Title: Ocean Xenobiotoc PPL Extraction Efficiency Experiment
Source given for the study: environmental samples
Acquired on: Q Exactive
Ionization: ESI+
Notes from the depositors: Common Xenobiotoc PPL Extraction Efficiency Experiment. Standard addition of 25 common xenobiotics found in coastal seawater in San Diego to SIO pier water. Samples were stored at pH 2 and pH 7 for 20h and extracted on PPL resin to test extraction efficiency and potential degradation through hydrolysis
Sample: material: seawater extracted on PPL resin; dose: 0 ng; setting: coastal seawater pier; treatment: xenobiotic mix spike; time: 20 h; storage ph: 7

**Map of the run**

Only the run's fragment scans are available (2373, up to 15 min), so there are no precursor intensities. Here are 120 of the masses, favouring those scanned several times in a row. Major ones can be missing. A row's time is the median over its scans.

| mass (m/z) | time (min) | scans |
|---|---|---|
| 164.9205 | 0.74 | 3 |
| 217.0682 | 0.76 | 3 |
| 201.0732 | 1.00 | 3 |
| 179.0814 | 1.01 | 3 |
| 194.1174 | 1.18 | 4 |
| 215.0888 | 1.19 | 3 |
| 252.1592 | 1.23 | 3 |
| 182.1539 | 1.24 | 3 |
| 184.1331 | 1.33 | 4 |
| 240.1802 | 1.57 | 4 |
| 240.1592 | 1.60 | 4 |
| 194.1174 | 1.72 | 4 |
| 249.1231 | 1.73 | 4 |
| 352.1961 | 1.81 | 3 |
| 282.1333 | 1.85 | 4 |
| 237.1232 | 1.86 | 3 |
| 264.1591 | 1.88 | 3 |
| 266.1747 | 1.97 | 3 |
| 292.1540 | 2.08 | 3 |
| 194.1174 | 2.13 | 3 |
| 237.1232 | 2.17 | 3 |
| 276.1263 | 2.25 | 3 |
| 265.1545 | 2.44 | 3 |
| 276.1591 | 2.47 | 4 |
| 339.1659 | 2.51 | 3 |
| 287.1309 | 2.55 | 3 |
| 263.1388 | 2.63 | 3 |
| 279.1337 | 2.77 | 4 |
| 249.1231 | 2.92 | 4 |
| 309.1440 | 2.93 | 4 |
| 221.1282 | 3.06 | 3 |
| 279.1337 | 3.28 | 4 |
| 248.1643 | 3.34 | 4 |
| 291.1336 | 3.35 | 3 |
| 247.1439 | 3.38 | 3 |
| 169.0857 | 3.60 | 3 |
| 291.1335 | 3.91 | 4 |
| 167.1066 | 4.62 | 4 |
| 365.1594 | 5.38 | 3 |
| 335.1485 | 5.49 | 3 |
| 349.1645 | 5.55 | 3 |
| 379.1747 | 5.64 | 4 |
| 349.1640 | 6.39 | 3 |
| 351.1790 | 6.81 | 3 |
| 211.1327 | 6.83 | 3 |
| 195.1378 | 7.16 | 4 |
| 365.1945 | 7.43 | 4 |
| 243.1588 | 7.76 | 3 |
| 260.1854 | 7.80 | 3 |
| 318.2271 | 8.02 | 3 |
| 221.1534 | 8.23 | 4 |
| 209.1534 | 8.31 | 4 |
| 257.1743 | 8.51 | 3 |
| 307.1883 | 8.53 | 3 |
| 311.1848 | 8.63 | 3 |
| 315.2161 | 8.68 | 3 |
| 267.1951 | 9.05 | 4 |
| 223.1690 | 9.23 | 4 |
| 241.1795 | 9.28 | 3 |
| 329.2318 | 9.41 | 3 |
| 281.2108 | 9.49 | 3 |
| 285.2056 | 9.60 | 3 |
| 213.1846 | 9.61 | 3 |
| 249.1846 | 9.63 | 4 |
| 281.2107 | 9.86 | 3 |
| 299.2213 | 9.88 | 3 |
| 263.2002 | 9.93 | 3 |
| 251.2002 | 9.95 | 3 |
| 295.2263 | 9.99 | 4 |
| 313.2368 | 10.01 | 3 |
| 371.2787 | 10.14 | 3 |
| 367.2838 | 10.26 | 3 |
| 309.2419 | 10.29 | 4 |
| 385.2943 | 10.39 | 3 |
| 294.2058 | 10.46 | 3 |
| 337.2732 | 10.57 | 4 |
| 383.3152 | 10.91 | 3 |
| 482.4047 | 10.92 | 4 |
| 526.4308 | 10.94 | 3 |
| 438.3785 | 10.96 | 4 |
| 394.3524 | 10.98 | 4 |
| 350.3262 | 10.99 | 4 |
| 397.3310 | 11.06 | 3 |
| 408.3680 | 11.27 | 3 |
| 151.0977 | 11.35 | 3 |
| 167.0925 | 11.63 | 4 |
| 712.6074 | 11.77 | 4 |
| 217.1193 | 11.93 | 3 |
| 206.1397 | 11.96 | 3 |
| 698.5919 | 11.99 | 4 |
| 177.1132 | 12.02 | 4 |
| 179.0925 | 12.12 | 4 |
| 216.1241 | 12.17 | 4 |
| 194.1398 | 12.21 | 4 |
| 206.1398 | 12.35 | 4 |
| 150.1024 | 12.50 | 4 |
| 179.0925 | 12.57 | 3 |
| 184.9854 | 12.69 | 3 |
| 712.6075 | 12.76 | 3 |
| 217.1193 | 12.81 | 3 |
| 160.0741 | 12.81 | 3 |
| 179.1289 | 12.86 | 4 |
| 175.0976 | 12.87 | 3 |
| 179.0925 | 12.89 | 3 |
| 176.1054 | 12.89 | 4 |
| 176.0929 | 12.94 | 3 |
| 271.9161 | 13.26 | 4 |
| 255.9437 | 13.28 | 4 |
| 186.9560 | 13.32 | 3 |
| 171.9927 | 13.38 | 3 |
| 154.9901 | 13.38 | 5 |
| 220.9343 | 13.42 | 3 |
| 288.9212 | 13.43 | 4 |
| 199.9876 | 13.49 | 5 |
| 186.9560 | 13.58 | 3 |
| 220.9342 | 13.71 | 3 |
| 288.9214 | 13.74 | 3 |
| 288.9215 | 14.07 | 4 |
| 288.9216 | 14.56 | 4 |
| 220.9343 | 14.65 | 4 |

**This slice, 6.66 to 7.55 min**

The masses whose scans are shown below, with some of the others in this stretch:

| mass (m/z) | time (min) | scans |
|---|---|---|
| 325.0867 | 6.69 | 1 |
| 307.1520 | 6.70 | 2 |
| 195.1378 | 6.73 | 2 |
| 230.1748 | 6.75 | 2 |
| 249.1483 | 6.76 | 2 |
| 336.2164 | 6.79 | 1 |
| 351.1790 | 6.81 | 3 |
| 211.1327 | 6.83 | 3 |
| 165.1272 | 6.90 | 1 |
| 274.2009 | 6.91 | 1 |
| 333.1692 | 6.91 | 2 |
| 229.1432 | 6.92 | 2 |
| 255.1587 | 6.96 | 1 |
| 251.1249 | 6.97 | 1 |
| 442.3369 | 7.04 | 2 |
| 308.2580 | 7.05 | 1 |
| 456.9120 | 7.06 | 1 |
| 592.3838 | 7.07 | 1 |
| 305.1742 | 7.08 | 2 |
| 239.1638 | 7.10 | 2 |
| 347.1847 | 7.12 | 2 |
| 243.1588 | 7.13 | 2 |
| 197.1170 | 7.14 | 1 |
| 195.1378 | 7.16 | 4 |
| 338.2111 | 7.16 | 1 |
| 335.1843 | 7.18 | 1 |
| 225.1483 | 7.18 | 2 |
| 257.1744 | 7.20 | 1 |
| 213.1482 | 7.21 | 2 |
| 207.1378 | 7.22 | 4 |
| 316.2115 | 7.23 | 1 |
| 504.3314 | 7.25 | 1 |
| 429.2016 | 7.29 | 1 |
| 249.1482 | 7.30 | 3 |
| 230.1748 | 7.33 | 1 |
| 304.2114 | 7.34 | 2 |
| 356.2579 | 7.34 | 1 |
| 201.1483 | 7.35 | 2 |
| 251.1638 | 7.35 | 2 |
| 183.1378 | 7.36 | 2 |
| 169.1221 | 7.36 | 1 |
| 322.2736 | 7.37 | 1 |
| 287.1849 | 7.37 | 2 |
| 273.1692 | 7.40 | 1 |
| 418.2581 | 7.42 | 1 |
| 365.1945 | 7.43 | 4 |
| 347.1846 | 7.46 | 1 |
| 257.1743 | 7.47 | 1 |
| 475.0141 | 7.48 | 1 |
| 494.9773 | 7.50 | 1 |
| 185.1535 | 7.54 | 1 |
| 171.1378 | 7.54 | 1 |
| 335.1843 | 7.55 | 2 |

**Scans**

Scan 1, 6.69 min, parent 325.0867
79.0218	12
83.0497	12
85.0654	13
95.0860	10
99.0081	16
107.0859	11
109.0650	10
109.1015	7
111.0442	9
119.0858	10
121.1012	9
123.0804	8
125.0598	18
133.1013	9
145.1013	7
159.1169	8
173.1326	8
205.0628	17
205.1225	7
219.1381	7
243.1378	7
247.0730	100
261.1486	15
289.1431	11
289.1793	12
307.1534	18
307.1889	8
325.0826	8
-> By mass alone: 173.1326 C13H17+, 159.1169 C12H15+, 145.1013 C11H13+, 125.0598 C7H9O2+, 123.0804 C8H11O+, 119.0858 C9H11+, 111.0442 C6H7O2+, 109.1015 C8H13+, 109.0650 C7H9O+, 107.0859 C8H11+, 99.0081 C4H3O3+, 95.0860 C7H11+, 85.0654 C5H9O+, 83.0497 C5H7O+.

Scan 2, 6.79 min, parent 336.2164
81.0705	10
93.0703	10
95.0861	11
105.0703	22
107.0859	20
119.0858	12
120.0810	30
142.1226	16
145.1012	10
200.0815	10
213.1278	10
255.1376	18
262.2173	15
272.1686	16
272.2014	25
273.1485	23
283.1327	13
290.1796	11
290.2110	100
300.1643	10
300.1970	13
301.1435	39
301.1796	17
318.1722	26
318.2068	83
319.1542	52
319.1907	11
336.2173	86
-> Ion formula C19H30NO4+; adduct and structure open.
Assigned peaks: 336.2173: C19H30NO4+ (precursor); 319.1907: C19H27O4+ (NH3 lost); 318.2068: C19H28NO3+ (H2O lost); 301.1796: C19H25O3+ (H2O + NH3 lost); 300.1970: C19H26NO2+ (2 H2O lost); 273.1485: C17H21O3+; 272.2014: C18H26NO+ (CH2O2 + H2O lost); 262.2173: C17H28NO+ (C2H2O3 lost); 145.1012: C11H13+; 142.1226: C8H16NO+; 120.0810: C8H10N+; 119.0858: C9H11+; 107.0859: C8H11+; 105.0703: C8H9+; 95.0861: C7H11+; 93.0703: C7H9+; 81.0705: C6H9+

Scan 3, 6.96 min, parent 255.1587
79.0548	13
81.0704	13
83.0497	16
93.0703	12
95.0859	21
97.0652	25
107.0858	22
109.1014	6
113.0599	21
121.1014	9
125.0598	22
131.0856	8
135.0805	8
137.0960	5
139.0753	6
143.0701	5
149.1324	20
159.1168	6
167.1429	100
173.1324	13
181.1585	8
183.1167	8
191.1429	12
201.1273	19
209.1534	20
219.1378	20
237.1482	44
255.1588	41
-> Ion C14H23O4+, likely [M+H]+ of C14H22O4; structure open.
Assigned peaks: 255.1588: C14H23O4+ (precursor); 237.1482: C14H21O3+ (H2O lost); 219.1378: C14H19O2+ (2 H2O lost); 209.1534: C13H21O2+ (CH2O2 lost); 201.1273: C14H17O+ (3 H2O lost); 191.1429: C13H19O+ (CH2O2 + H2O lost); 183.1167: C14H15+; 181.1585: C12H21O+ (C2H2O3 lost); 173.1324: C13H17+; 167.1429: C11H19O+ (C3H4O3 lost); 159.1168: C12H15+; 149.1324: C11H17+; 143.0701: C7H11O3+; 139.0753: C8H11O2+; 137.0960: C9H13O+; 135.0805: C9H11O+; 131.0856: C10H11+; 125.0598: C7H9O2+; 113.0599: C6H9O2+; 109.1014: C8H13+; 107.0858: C8H11+; 97.0652: C6H9O+; 95.0859: C7H11+; 93.0703: C7H9+; 83.0497: C5H7O+; 81.0704: C6H9+; 79.0548: C6H7+

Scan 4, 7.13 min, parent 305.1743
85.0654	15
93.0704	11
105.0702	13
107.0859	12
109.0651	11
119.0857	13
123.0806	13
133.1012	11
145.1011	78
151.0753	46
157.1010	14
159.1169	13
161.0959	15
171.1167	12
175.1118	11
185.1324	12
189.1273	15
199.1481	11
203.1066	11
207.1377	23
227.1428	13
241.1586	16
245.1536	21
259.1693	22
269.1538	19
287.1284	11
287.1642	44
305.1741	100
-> Ion formula C18H25O4+; adduct and structure open.
Assigned peaks: 305.1741: C18H25O4+ (precursor); 287.1642: C18H23O3+ (H2O lost); 269.1538: C18H21O2+ (2 H2O lost); 259.1693: C17H23O2+ (CH2O2 lost); 245.1536: C16H21O2+ (C2H4O2 lost); 241.1586: C17H21O+ (CH2O2 + H2O lost); 227.1428: C16H19O+ (C2H6O3 lost); 207.1377: C13H19O2+ (C5H6O2 lost); 203.1066: C13H15O2+; 199.1481: C15H19+; 189.1273: C13H17O+; 185.1324: C14H17+; 175.1118: C12H15O+; 171.1167: C13H15+; 161.0959: C11H13O+; 159.1169: C12H15+; 157.1010: C12H13+; 151.0753: C9H11O2+; 145.1011: C11H13+; 123.0806: C8H11O+; 119.0857: C9H11+; 109.0651: C7H9O+; 107.0859: C8H11+; 105.0702: C8H9+; 93.0704: C7H9+; 85.0654: C5H9O+

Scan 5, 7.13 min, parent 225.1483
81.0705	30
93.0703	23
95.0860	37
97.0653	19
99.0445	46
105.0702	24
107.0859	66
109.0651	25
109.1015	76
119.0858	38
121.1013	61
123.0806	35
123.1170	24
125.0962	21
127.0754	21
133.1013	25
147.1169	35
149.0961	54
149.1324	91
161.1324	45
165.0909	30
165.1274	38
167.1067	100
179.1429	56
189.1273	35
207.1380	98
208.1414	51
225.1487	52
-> Ion C13H21O3+, likely [M+H]+ of C13H20O3; structure open.
Assigned peaks: 225.1487: C13H21O3+ (precursor); 207.1380: C13H19O2+ (H2O lost); 189.1273: C13H17O+ (2 H2O lost); 179.1429: C12H19O+ (CH2O2 lost); 167.1067: C10H15O2+ (C3H6O lost); 165.1274: C11H17O+ (C2H4O2 lost); 165.0909: C10H13O2+ (C3H8O lost); 161.1324: C12H17+ (CH2O2 + H2O lost); 149.1324: C11H17+ (C2H4O3 lost); 149.0961: C10H13O+ (C3H8O2 lost); 147.1169: C11H15+ (C2H6O3 lost); 127.0754: C7H11O2+ (C6H10O lost); 125.0962: C8H13O+; 123.1170: C9H15+; 123.0806: C8H11O+; 119.0858: C9H11+; 109.1015: C8H13+; 109.0651: C7H9O+; 107.0859: C8H11+; 105.0702: C8H9+; 99.0445: C5H7O2+; 97.0653: C6H9O+; 95.0860: C7H11+; 93.0703: C7H9+; 81.0705: C6H9+

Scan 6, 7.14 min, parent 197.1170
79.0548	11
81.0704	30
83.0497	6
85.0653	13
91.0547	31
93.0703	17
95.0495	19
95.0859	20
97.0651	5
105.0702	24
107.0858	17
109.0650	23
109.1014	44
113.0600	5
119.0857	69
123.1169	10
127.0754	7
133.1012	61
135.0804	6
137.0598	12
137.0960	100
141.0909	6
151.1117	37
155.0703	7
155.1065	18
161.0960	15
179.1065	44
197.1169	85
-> Ion formula C11H17O3+; adduct and structure open.
Assigned peaks: 197.1169: C11H17O3+ (precursor); 179.1065: C11H15O2+ (H2O lost); 161.0960: C11H13O+ (2 H2O lost); 155.1065: C9H15O2+ (C2H2O lost); 155.0703: C8H11O3+ (C3H6 lost); 151.1117: C10H15O+ (CH2O2 lost); 141.0909: C8H13O2+ (C3H4O lost); 137.0960: C9H13O+ (C2H4O2 lost); 137.0598: C8H9O2+ (C3H8O lost); 135.0804: C9H11O+ (C2H6O2 lost); 127.0754: C7H11O2+ (C4H6O lost); 123.1169: C9H15+ (C2H2O3 lost); 119.0857: C9H11+ (C2H6O3 lost); 113.0600: C6H9O2+ (C5H8O lost); 109.1014: C8H13+ (C3H4O3 lost); 109.0650: C7H9O+ (C4H8O2 lost); 107.0858: C8H11+ (C3H6O3 lost); 105.0702: C8H9+ (C3H8O3 lost); 97.0651: C6H9O+; 95.0859: C7H11+; 95.0495: C6H7O+; 93.0703: C7H9+; 91.0547: C7H7+; 85.0653: C5H9O+; 83.0497: C5H7O+; 81.0704: C6H9+; 79.0548: C6H7+

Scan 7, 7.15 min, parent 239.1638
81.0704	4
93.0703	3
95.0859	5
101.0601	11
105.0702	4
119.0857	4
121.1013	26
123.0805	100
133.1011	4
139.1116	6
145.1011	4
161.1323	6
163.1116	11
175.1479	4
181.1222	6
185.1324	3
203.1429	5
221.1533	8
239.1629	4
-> Ion formula C14H23O3+; adduct and structure open.
Assigned peaks: 239.1629: C14H23O3+ (precursor); 221.1533: C14H21O2+ (H2O lost); 203.1429: C14H19O+ (2 H2O lost); 181.1222: C11H17O2+ (C3H6O lost); 175.1479: C13H19+ (CH2O2 + H2O lost); 163.1116: C11H15O+ (C3H8O2 lost); 161.1323: C12H17+ (C2H6O3 lost); 139.1116: C9H15O+; 123.0805: C8H11O+; 101.0601: C5H9O2+; 95.0859: C7H11+

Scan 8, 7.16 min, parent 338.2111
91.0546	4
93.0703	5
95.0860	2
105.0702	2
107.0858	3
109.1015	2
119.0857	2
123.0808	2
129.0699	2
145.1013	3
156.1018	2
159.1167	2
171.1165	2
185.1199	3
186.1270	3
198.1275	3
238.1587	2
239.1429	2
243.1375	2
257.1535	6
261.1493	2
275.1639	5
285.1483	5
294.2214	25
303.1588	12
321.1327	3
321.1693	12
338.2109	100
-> Ion C22H28NO2+, likely [M+H]+ of C22H27NO2; structure open.
Assigned peaks: 338.2109: C22H28NO2+ (precursor); 294.2214: C21H28N+ (CO2 lost); 257.1535: C17H21O2+ (C5H7N lost); 239.1429: C17H19O+ (C5H9NO lost); 238.1587: C17H20N+; 198.1275: C14H16N+; 185.1199: C13H15N+•; 171.1165: C13H15+; 159.1167: C12H15+; 156.1018: C8H14NO2+; 145.1013: C11H13+; 129.0699: C10H9+; 123.0808: C8H11O+; 119.0857: C9H11+; 109.1015: C8H13+; 107.0858: C8H11+; 105.0702: C8H9+; 95.0860: C7H11+; 93.0703: C7H9+; 91.0546: C7H7+

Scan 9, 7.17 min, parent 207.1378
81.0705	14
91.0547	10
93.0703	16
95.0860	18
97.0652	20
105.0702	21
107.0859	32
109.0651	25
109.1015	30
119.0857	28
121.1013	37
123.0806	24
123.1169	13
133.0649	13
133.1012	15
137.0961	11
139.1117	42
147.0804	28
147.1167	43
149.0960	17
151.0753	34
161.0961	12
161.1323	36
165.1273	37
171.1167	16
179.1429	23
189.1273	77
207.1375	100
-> Ion formula C13H19O2+; adduct and structure open.
Assigned peaks: 207.1375: C13H19O2+ (precursor); 189.1273: C13H17O+ (H2O lost); 179.1429: C12H19O+ (CO lost); 171.1167: C13H15+ (2 H2O lost); 165.1273: C11H17O+ (C2H2O lost); 161.1323: C12H17+ (CH2O2 lost); 161.0961: C11H13O+ (C2H6O lost); 151.0753: C9H11O2+ (C4H8 lost); 149.0960: C10H13O+ (C3H6O lost); 147.1167: C11H15+ (C2H4O2 lost); 147.0804: C10H11O+ (C3H8O lost); 139.1117: C9H15O+ (C4H4O lost); 137.0961: C9H13O+ (C4H6O lost); 133.0649: C9H9O+ (C4H10O lost); 123.1169: C9H15+ (C4H4O2 lost); 123.0806: C8H11O+ (C5H8O lost); 119.0857: C9H11+ (C4H8O2 lost); 109.1015: C8H13+ (C5H6O2 lost); 109.0651: C7H9O+ (C6H10O lost); 107.0859: C8H11+; 105.0702: C8H9+; 97.0652: C6H9O+; 95.0860: C7H11+; 93.0703: C7H9+; 91.0547: C7H7+; 81.0705: C6H9+

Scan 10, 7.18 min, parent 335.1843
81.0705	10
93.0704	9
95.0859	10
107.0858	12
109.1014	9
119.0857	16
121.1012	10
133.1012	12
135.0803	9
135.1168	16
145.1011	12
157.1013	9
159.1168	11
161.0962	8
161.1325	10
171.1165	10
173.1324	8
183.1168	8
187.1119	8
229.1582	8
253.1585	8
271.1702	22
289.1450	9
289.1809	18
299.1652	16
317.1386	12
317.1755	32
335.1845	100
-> Ion formula C19H27O5+; adduct and structure open.
Assigned peaks: 335.1845: C19H27O5+ (precursor); 317.1755: C19H25O4+ (H2O lost); 299.1652: C19H23O3+ (2 H2O lost); 289.1809: C18H25O3+ (CH2O2 lost); 289.1450: C17H21O4+ (C2H6O lost); 271.1702: C18H23O2+ (CH2O2 + H2O lost); 253.1585: C18H21O+; 187.1119: C13H15O+; 183.1168: C14H15+; 173.1324: C13H17+; 171.1165: C13H15+; 161.1325: C12H17+; 161.0962: C11H13O+; 159.1168: C12H15+; 157.1013: C12H13+; 145.1011: C11H13+; 135.1168: C10H15+; 135.0803: C9H11O+; 119.0857: C9H11+; 109.1014: C8H13+; 107.0858: C8H11+; 95.0859: C7H11+; 93.0704: C7H9+; 81.0705: C6H9+

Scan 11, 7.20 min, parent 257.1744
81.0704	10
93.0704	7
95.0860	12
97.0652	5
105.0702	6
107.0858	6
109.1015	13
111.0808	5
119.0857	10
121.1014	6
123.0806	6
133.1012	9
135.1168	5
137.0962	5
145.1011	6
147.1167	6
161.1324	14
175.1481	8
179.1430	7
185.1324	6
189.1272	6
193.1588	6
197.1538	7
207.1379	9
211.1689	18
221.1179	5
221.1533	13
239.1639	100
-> Ion C14H25O4+, likely [M+H]+ of C14H24O4; structure open.
Assigned peaks: 239.1639: C14H23O3+ (H2O lost); 221.1533: C14H21O2+ (2 H2O lost); 211.1689: C13H23O2+ (CH2O2 lost); 207.1379: C13H19O2+; 197.1538: C12H21O2+ (C2H4O2 lost); 193.1588: C13H21O+ (CH2O2 + H2O lost); 189.1272: C13H17O+; 185.1324: C14H17+; 179.1430: C12H19O+ (C2H6O3 lost); 175.1481: C13H19+; 161.1324: C12H17+; 147.1167: C11H15+; 145.1011: C11H13+; 137.0962: C9H13O+; 135.1168: C10H15+; 123.0806: C8H11O+; 119.0857: C9H11+; 111.0808: C7H11O+; 109.1015: C8H13+; 107.0858: C8H11+; 105.0702: C8H9+; 97.0652: C6H9O+; 95.0860: C7H11+; 93.0704: C7H9+; 81.0704: C6H9+

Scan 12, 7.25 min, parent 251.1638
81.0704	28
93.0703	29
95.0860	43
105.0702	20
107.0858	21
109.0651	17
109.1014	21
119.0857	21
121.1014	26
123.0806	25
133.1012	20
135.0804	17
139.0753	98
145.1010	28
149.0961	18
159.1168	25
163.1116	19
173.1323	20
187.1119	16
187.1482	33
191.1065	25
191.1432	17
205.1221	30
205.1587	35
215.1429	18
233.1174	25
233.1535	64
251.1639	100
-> Ion formula C15H23O3+; adduct and structure open.
Assigned peaks: 251.1639: C15H23O3+ (precursor); 233.1535: C15H21O2+ (H2O lost); 215.1429: C15H19O+ (2 H2O lost); 205.1587: C14H21O+ (CH2O2 lost); 205.1221: C13H17O2+ (C2H6O lost); 191.1432: C13H19O+ (C2H4O2 lost); 191.1065: C12H15O2+ (C3H8O lost); 187.1482: C14H19+ (CH2O2 + H2O lost); 187.1119: C13H15O+; 173.1323: C13H17+ (C2H6O3 lost); 163.1116: C11H15O+ (C4H8O2 lost); 159.1168: C12H15+ (C3H8O3 lost); 149.0961: C10H13O+; 145.1010: C11H13+; 139.0753: C8H11O2+; 135.0804: C9H11O+; 123.0806: C8H11O+; 119.0857: C9H11+; 109.1014: C8H13+; 109.0651: C7H9O+; 107.0858: C8H11+; 105.0702: C8H9+; 95.0860: C7H11+; 93.0703: C7H9+; 81.0704: C6H9+

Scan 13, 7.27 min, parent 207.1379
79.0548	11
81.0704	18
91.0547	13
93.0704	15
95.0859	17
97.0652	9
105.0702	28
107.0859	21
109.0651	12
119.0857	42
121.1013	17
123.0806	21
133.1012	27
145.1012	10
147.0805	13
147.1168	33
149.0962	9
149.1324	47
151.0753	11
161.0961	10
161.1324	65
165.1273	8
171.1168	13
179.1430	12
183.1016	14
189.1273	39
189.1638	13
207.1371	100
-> Ion formula C13H19O2+; adduct and structure open.
Assigned peaks: 207.1371: C13H19O2+ (precursor); 189.1273: C13H17O+ (H2O lost); 179.1430: C12H19O+ (CO lost); 171.1168: C13H15+ (2 H2O lost); 165.1273: C11H17O+ (C2H2O lost); 161.1324: C12H17+ (CH2O2 lost); 161.0961: C11H13O+ (C2H6O lost); 151.0753: C9H11O2+ (C4H8 lost); 149.1324: C11H17+ (C2H2O2 lost); 149.0962: C10H13O+ (C3H6O lost); 147.1168: C11H15+ (C2H4O2 lost); 147.0805: C10H11O+ (C3H8O lost); 145.1012: C11H13+ (C2H6O2 lost); 123.0806: C8H11O+ (C5H8O lost); 119.0857: C9H11+ (C4H8O2 lost); 109.0651: C7H9O+ (C6H10O lost); 107.0859: C8H11+; 105.0702: C8H9+; 97.0652: C6H9O+; 95.0859: C7H11+; 93.0704: C7H9+; 91.0547: C7H7+; 81.0704: C6H9+; 79.0548: C6H7+

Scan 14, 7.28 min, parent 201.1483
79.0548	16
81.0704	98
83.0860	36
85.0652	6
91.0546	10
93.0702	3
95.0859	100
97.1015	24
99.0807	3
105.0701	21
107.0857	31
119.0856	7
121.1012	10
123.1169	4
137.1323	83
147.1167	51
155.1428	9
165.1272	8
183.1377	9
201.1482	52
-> Ion C11H21O3+, likely [M+H]+ of C11H20O3; structure open.
Assigned peaks: 201.1482: C11H21O3+ (precursor); 183.1377: C11H19O2+ (H2O lost); 165.1272: C11H17O+ (2 H2O lost); 155.1428: C10H19O+ (CH2O2 lost); 147.1167: C11H15+ (3 H2O lost); 137.1323: C10H17+ (CH2O2 + H2O lost); 119.0856: C9H11+; 107.0857: C8H11+; 105.0701: C8H9+; 97.1015: C7H13+; 95.0859: C7H11+; 91.0546: C7H7+; 85.0652: C5H9O+; 83.0860: C6H11+; 81.0704: C6H9+; 79.0548: C6H7+
Ranked candidates for C11H20O3 [M+H]+: 9-acetyl pelargonic acid, CC(=O)CCCCCCCCC(=O)O, p=0.27; other, p=0.73

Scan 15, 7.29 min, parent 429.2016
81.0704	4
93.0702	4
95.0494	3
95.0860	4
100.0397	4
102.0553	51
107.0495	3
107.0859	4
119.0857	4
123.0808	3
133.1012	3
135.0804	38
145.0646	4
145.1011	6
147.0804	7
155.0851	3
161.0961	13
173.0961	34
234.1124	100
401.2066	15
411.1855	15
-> Ion C23H29N2O6+, likely [M+H]+ of C23H28N2O6; structure open.
Assigned peaks: 234.1124: C13H16NO3+; 173.0961: C12H13O+; 161.0961: C11H13O+; 147.0804: C10H11O+; 145.1011: C11H13+; 135.0804: C9H11O+; 102.0553: C4H8NO2+; 100.0397: C4H6NO2+; 95.0860: C7H11+
Ranked candidates for C23H28N2O6 [M+H]+: CC(C)(c1ccc(OCC(O)CNC=O)cc1)c1ccc(OCC2CNC(=O)O2)cc1 (in silico), p=0.15; other, p=0.85

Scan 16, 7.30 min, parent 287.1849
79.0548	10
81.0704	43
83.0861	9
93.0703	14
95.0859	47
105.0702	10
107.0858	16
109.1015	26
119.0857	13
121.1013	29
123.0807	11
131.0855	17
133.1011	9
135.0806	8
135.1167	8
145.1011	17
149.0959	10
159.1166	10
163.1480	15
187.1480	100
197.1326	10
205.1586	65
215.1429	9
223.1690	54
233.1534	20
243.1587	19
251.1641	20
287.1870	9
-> Ion C15H27O5+, likely [M+H]+ of C15H26O5; structure open.
Assigned peaks: 287.1870: C15H27O5+ (precursor); 251.1641: C15H23O3+ (2 H2O lost); 243.1587: C13H23O4+ (C2H4O lost); 233.1534: C15H21O2+ (3 H2O lost); 223.1690: C14H23O2+ (CH2O2 + H2O lost); 215.1429: C15H19O+; 205.1586: C14H21O+; 197.1326: C15H17+; 187.1480: C14H19+; 163.1480: C12H19+; 159.1166: C12H15+; 149.0959: C10H13O+; 145.1011: C11H13+; 135.1167: C10H15+; 135.0806: C9H11O+; 131.0855: C10H11+; 123.0807: C8H11O+; 119.0857: C9H11+; 109.1015: C8H13+; 107.0858: C8H11+; 105.0702: C8H9+; 95.0859: C7H11+; 93.0703: C7H9+; 83.0861: C6H11+; 81.0704: C6H9+; 79.0548: C6H7+

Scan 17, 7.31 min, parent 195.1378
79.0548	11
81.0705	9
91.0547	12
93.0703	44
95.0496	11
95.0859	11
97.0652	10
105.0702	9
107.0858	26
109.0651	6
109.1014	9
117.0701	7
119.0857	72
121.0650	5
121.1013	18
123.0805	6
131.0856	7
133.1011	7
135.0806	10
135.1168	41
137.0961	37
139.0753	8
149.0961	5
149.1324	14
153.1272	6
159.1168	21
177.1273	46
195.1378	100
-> Ion formula C12H19O2+; adduct and structure open.
Assigned peaks: 195.1378: C12H19O2+ (precursor); 177.1273: C12H17O+ (H2O lost); 159.1168: C12H15+ (2 H2O lost); 153.1272: C10H17O+ (C2H2O lost); 149.1324: C11H17+ (CH2O2 lost); 149.0961: C10H13O+ (C2H6O lost); 139.0753: C8H11O2+ (C4H8 lost); 137.0961: C9H13O+ (C3H6O lost); 135.1168: C10H15+ (C2H4O2 lost); 135.0806: C9H11O+ (C3H8O lost); 131.0856: C10H11+; 123.0805: C8H11O+ (C4H8O lost); 121.0650: C8H9O+ (C4H10O lost); 119.0857: C9H11+ (C3H8O2 lost); 117.0701: C9H9+; 109.1014: C8H13+ (C4H6O2 lost); 109.0651: C7H9O+ (C5H10O lost); 107.0858: C8H11+ (C4H8O2 lost); 105.0702: C8H9+ (C4H10O2 lost); 97.0652: C6H9O+ (C6H10O lost); 95.0859: C7H11+; 95.0496: C6H7O+; 93.0703: C7H9+; 91.0547: C7H7+; 81.0705: C6H9+; 79.0548: C6H7+

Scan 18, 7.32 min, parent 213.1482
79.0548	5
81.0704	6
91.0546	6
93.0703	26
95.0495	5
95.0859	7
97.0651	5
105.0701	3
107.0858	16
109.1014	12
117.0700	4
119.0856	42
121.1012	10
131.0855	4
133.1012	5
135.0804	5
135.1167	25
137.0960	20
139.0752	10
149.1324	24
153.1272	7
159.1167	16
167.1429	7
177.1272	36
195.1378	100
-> Ion formula C12H21O3+; adduct and structure open.
Assigned peaks: 195.1378: C12H19O2+ (H2O lost); 177.1272: C12H17O+ (2 H2O lost); 167.1429: C11H19O+ (CH2O2 lost); 159.1167: C12H15+ (3 H2O lost); 153.1272: C10H17O+ (C2H4O2 lost); 149.1324: C11H17+ (CH2O2 + H2O lost); 139.0752: C8H11O2+ (C4H10O lost); 137.0960: C9H13O+ (C3H8O2 lost); 135.1167: C10H15+ (C2H6O3 lost); 135.0804: C9H11O+; 119.0856: C9H11+; 109.1014: C8H13+; 107.0858: C8H11+; 97.0651: C6H9O+; 95.0859: C7H11+; 95.0495: C6H7O+; 93.0703: C7H9+; 91.0546: C7H7+; 81.0704: C6H9+; 79.0548: C6H7+

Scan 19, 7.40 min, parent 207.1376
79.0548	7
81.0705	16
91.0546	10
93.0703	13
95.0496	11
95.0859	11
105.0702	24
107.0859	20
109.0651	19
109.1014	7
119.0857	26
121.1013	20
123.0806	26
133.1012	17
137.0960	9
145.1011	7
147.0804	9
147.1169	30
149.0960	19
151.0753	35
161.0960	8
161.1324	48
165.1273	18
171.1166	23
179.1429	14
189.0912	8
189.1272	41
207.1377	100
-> Ion formula C13H19O2+; adduct and structure open.
Assigned peaks: 207.1377: C13H19O2+ (precursor); 189.1272: C13H17O+ (H2O lost); 179.1429: C12H19O+ (CO lost); 171.1166: C13H15+ (2 H2O lost); 165.1273: C11H17O+ (C2H2O lost); 161.1324: C12H17+ (CH2O2 lost); 161.0960: C11H13O+ (C2H6O lost); 151.0753: C9H11O2+ (C4H8 lost); 149.0960: C10H13O+ (C3H6O lost); 147.1169: C11H15+ (C2H4O2 lost); 147.0804: C10H11O+ (C3H8O lost); 145.1011: C11H13+ (C2H6O2 lost); 137.0960: C9H13O+ (C4H6O lost); 123.0806: C8H11O+ (C5H8O lost); 119.0857: C9H11+ (C4H8O2 lost); 109.1014: C8H13+ (C5H6O2 lost); 109.0651: C7H9O+ (C6H10O lost); 107.0859: C8H11+; 105.0702: C8H9+; 95.0859: C7H11+; 95.0496: C6H7O+; 93.0703: C7H9+; 91.0546: C7H7+; 81.0705: C6H9+; 79.0548: C6H7+

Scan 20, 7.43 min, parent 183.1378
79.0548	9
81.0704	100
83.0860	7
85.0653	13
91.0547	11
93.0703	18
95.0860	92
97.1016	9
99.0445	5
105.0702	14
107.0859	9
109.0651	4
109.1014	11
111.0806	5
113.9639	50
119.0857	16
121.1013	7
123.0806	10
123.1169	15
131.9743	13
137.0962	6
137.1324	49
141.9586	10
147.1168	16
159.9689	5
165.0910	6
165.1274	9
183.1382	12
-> Appears at about the same time as scan 14, and together they fit one molecule, C11H20O3, as [M+H]+ there and [M+H-H2O]+ here. So this ion is probably C11H19O2+.
Assigned peaks: 183.1382: C11H19O2+ (precursor); 165.1274: C11H17O+ (H2O lost); 147.1168: C11H15+ (2 H2O lost); 137.1324: C10H17+ (CH2O2 lost); 137.0962: C9H13O+ (C2H6O lost); 123.1169: C9H15+ (C2H4O2 lost); 123.0806: C8H11O+ (C3H8O lost); 119.0857: C9H11+; 111.0806: C7H11O+ (C4H8O lost); 109.1014: C8H13+ (C3H6O2 lost); 109.0651: C7H9O+ (C4H10O lost); 107.0859: C8H11+ (C3H8O2 lost); 105.0702: C8H9+; 99.0445: C5H7O2+ (C6H12 lost); 97.1016: C7H13+ (C4H6O2 lost); 95.0860: C7H11+ (C4H8O2 lost); 93.0703: C7H9+ (C4H10O2 lost); 91.0547: C7H7+; 85.0653: C5H9O+ (C6H10O lost); 83.0860: C6H11+; 81.0704: C6H9+; 79.0548: C6H7+

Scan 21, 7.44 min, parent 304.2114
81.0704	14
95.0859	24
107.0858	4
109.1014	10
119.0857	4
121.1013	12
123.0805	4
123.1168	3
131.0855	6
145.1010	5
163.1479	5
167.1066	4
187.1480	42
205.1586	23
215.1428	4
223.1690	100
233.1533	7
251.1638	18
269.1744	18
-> Appears at about the same time as scan 16, and the two masses fit one molecule, C15H26O5, as [M+H]+ there and [M+NH4]+ here. That would make the ion C15H30NO5+.
Assigned peaks: 269.1744: C15H25O4+ (H2O + NH3 lost); 251.1638: C15H23O3+ (2 H2O + NH3 lost); 233.1533: C15H21O2+; 223.1690: C14H23O2+; 205.1586: C14H21O+; 187.1480: C14H19+; 163.1479: C12H19+; 145.1010: C11H13+; 131.0855: C10H11+; 109.1014: C8H13+; 107.0858: C8H11+; 95.0859: C7H11+; 81.0704: C6H9+

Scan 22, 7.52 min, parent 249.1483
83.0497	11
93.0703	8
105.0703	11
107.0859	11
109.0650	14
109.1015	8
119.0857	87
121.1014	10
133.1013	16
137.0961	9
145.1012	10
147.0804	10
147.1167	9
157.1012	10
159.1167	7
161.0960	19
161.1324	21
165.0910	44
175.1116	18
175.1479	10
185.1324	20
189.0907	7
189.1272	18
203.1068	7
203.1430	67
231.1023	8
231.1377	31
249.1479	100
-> Ion C15H21O3+, likely [M+H]+ of C15H20O3; structure open.
Assigned peaks: 249.1479: C15H21O3+ (precursor); 231.1377: C15H19O2+ (H2O lost); 203.1430: C14H19O+ (CH2O2 lost); 203.1068: C13H15O2+ (C2H6O lost); 189.1272: C13H17O+ (C2H4O2 lost); 189.0907: C12H13O2+ (C3H8O lost); 185.1324: C14H17+ (CH2O2 + H2O lost); 175.1479: C13H19+ (C2H2O3 lost); 175.1116: C12H15O+ (C3H6O2 lost); 165.0910: C10H13O2+ (C5H8O lost); 161.1324: C12H17+ (C3H4O3 lost); 161.0960: C11H13O+ (C4H8O2 lost); 159.1167: C12H15+ (C3H6O3 lost); 157.1012: C12H13+ (C3H8O3 lost); 147.1167: C11H15+; 147.0804: C10H11O+; 145.1012: C11H13+; 137.0961: C9H13O+; 119.0857: C9H11+; 109.1015: C8H13+; 109.0650: C7H9O+; 107.0859: C8H11+; 105.0703: C8H9+; 93.0703: C7H9+; 83.0497: C5H7O+

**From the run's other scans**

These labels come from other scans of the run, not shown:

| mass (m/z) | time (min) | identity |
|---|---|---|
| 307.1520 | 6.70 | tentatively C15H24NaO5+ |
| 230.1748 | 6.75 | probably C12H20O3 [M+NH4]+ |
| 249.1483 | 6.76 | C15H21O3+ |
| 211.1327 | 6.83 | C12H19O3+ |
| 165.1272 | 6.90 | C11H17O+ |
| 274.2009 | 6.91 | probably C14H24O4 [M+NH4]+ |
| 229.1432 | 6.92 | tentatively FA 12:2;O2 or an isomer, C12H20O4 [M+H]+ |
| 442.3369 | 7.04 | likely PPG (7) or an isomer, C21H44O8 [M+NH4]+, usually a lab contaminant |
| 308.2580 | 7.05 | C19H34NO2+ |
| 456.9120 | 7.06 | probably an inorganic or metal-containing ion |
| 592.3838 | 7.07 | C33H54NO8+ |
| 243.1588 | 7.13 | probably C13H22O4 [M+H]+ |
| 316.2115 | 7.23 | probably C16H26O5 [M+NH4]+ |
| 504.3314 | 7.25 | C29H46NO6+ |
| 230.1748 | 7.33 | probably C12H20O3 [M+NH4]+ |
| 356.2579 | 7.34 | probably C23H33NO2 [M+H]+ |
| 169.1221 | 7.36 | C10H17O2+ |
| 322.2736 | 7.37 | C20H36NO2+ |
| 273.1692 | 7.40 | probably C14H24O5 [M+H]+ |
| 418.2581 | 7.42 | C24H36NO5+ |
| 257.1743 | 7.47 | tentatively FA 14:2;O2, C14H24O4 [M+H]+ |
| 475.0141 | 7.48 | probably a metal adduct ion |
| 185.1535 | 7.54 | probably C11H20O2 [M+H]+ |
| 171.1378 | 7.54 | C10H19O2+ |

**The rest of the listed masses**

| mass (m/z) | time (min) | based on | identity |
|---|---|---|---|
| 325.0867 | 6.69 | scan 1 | unassigned |
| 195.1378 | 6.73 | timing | probably [M+H-H2O]+ of the molecule that gives 230.1748 (C12H20O3) |
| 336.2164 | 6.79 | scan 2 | C19H30NO4+ |
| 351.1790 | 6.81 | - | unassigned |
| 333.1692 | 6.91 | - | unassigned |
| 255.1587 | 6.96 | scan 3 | probably C14H22O4 [M+H]+ |
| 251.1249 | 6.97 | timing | probably [M+Na]+ of the molecule that gives 229.1432 (tentatively FA 12:2;O2 or an isomer) |
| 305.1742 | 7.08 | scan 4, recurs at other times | C18H25O4+ (perhaps background, or a peak's tail) |
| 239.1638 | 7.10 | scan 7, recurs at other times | C14H23O3+ (perhaps background, or a peak's tail) |
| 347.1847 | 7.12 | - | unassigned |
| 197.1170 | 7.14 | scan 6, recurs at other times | C11H17O3+ (perhaps background, or a peak's tail) |
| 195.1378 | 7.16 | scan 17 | C12H19O2+ |
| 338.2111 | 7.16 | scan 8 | probably C22H27NO2 [M+H]+ |
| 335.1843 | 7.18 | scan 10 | C19H27O5+ |
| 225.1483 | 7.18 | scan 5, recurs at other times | probably C13H20O3 [M+H]+ (perhaps background, or a peak's tail) |
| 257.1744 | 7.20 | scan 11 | probably C14H24O4 [M+H]+ |
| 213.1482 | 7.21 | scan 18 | C12H21O3+ |
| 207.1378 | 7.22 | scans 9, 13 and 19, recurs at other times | C13H19O2+ (perhaps background, or a peak's tail) |
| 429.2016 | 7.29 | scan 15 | probably C23H28N2O6 [M+H]+ |
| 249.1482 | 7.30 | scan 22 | probably C15H20O3 [M+H]+ |
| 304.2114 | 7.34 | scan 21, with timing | probably [M+NH4]+ of the molecule that gives 287.1849 (C15H26O5) |
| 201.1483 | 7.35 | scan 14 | probably C11H20O3 [M+H]+ |
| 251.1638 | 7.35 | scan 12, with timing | probably [M+H-2H2O]+ of the molecule that gives 287.1849 (C15H26O5) |
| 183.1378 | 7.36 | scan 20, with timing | probably [M+H-H2O]+ of the molecule that gives 201.1483 (C11H20O3) |
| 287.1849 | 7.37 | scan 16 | probably C15H26O5 [M+H]+ |
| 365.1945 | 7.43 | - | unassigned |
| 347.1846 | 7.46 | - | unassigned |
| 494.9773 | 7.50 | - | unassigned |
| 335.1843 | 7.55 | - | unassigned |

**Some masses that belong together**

- At 6.75 min, 2 masses probably come from one molecule, C12H20O3: 230.1748 [M+NH4]+ and 195.1378 [M+H-H2O]+.
- At 6.92 min, 2 masses probably come from one molecule, tentatively FA 12:2;O2 or an isomer (C12H20O4): 229.1432 [M+H]+ and 251.1249 [M+Na]+.
- At 7.35 min, 2 masses probably come from one molecule, C11H20O3: 201.1483 [M+H]+ and 183.1378 [M+H-H2O]+.
- At 7.37 min, 3 masses probably come from one molecule, C15H26O5: 287.1849 [M+H]+, 304.2114 [M+NH4]+ and 251.1638 [M+H-2H2O]+.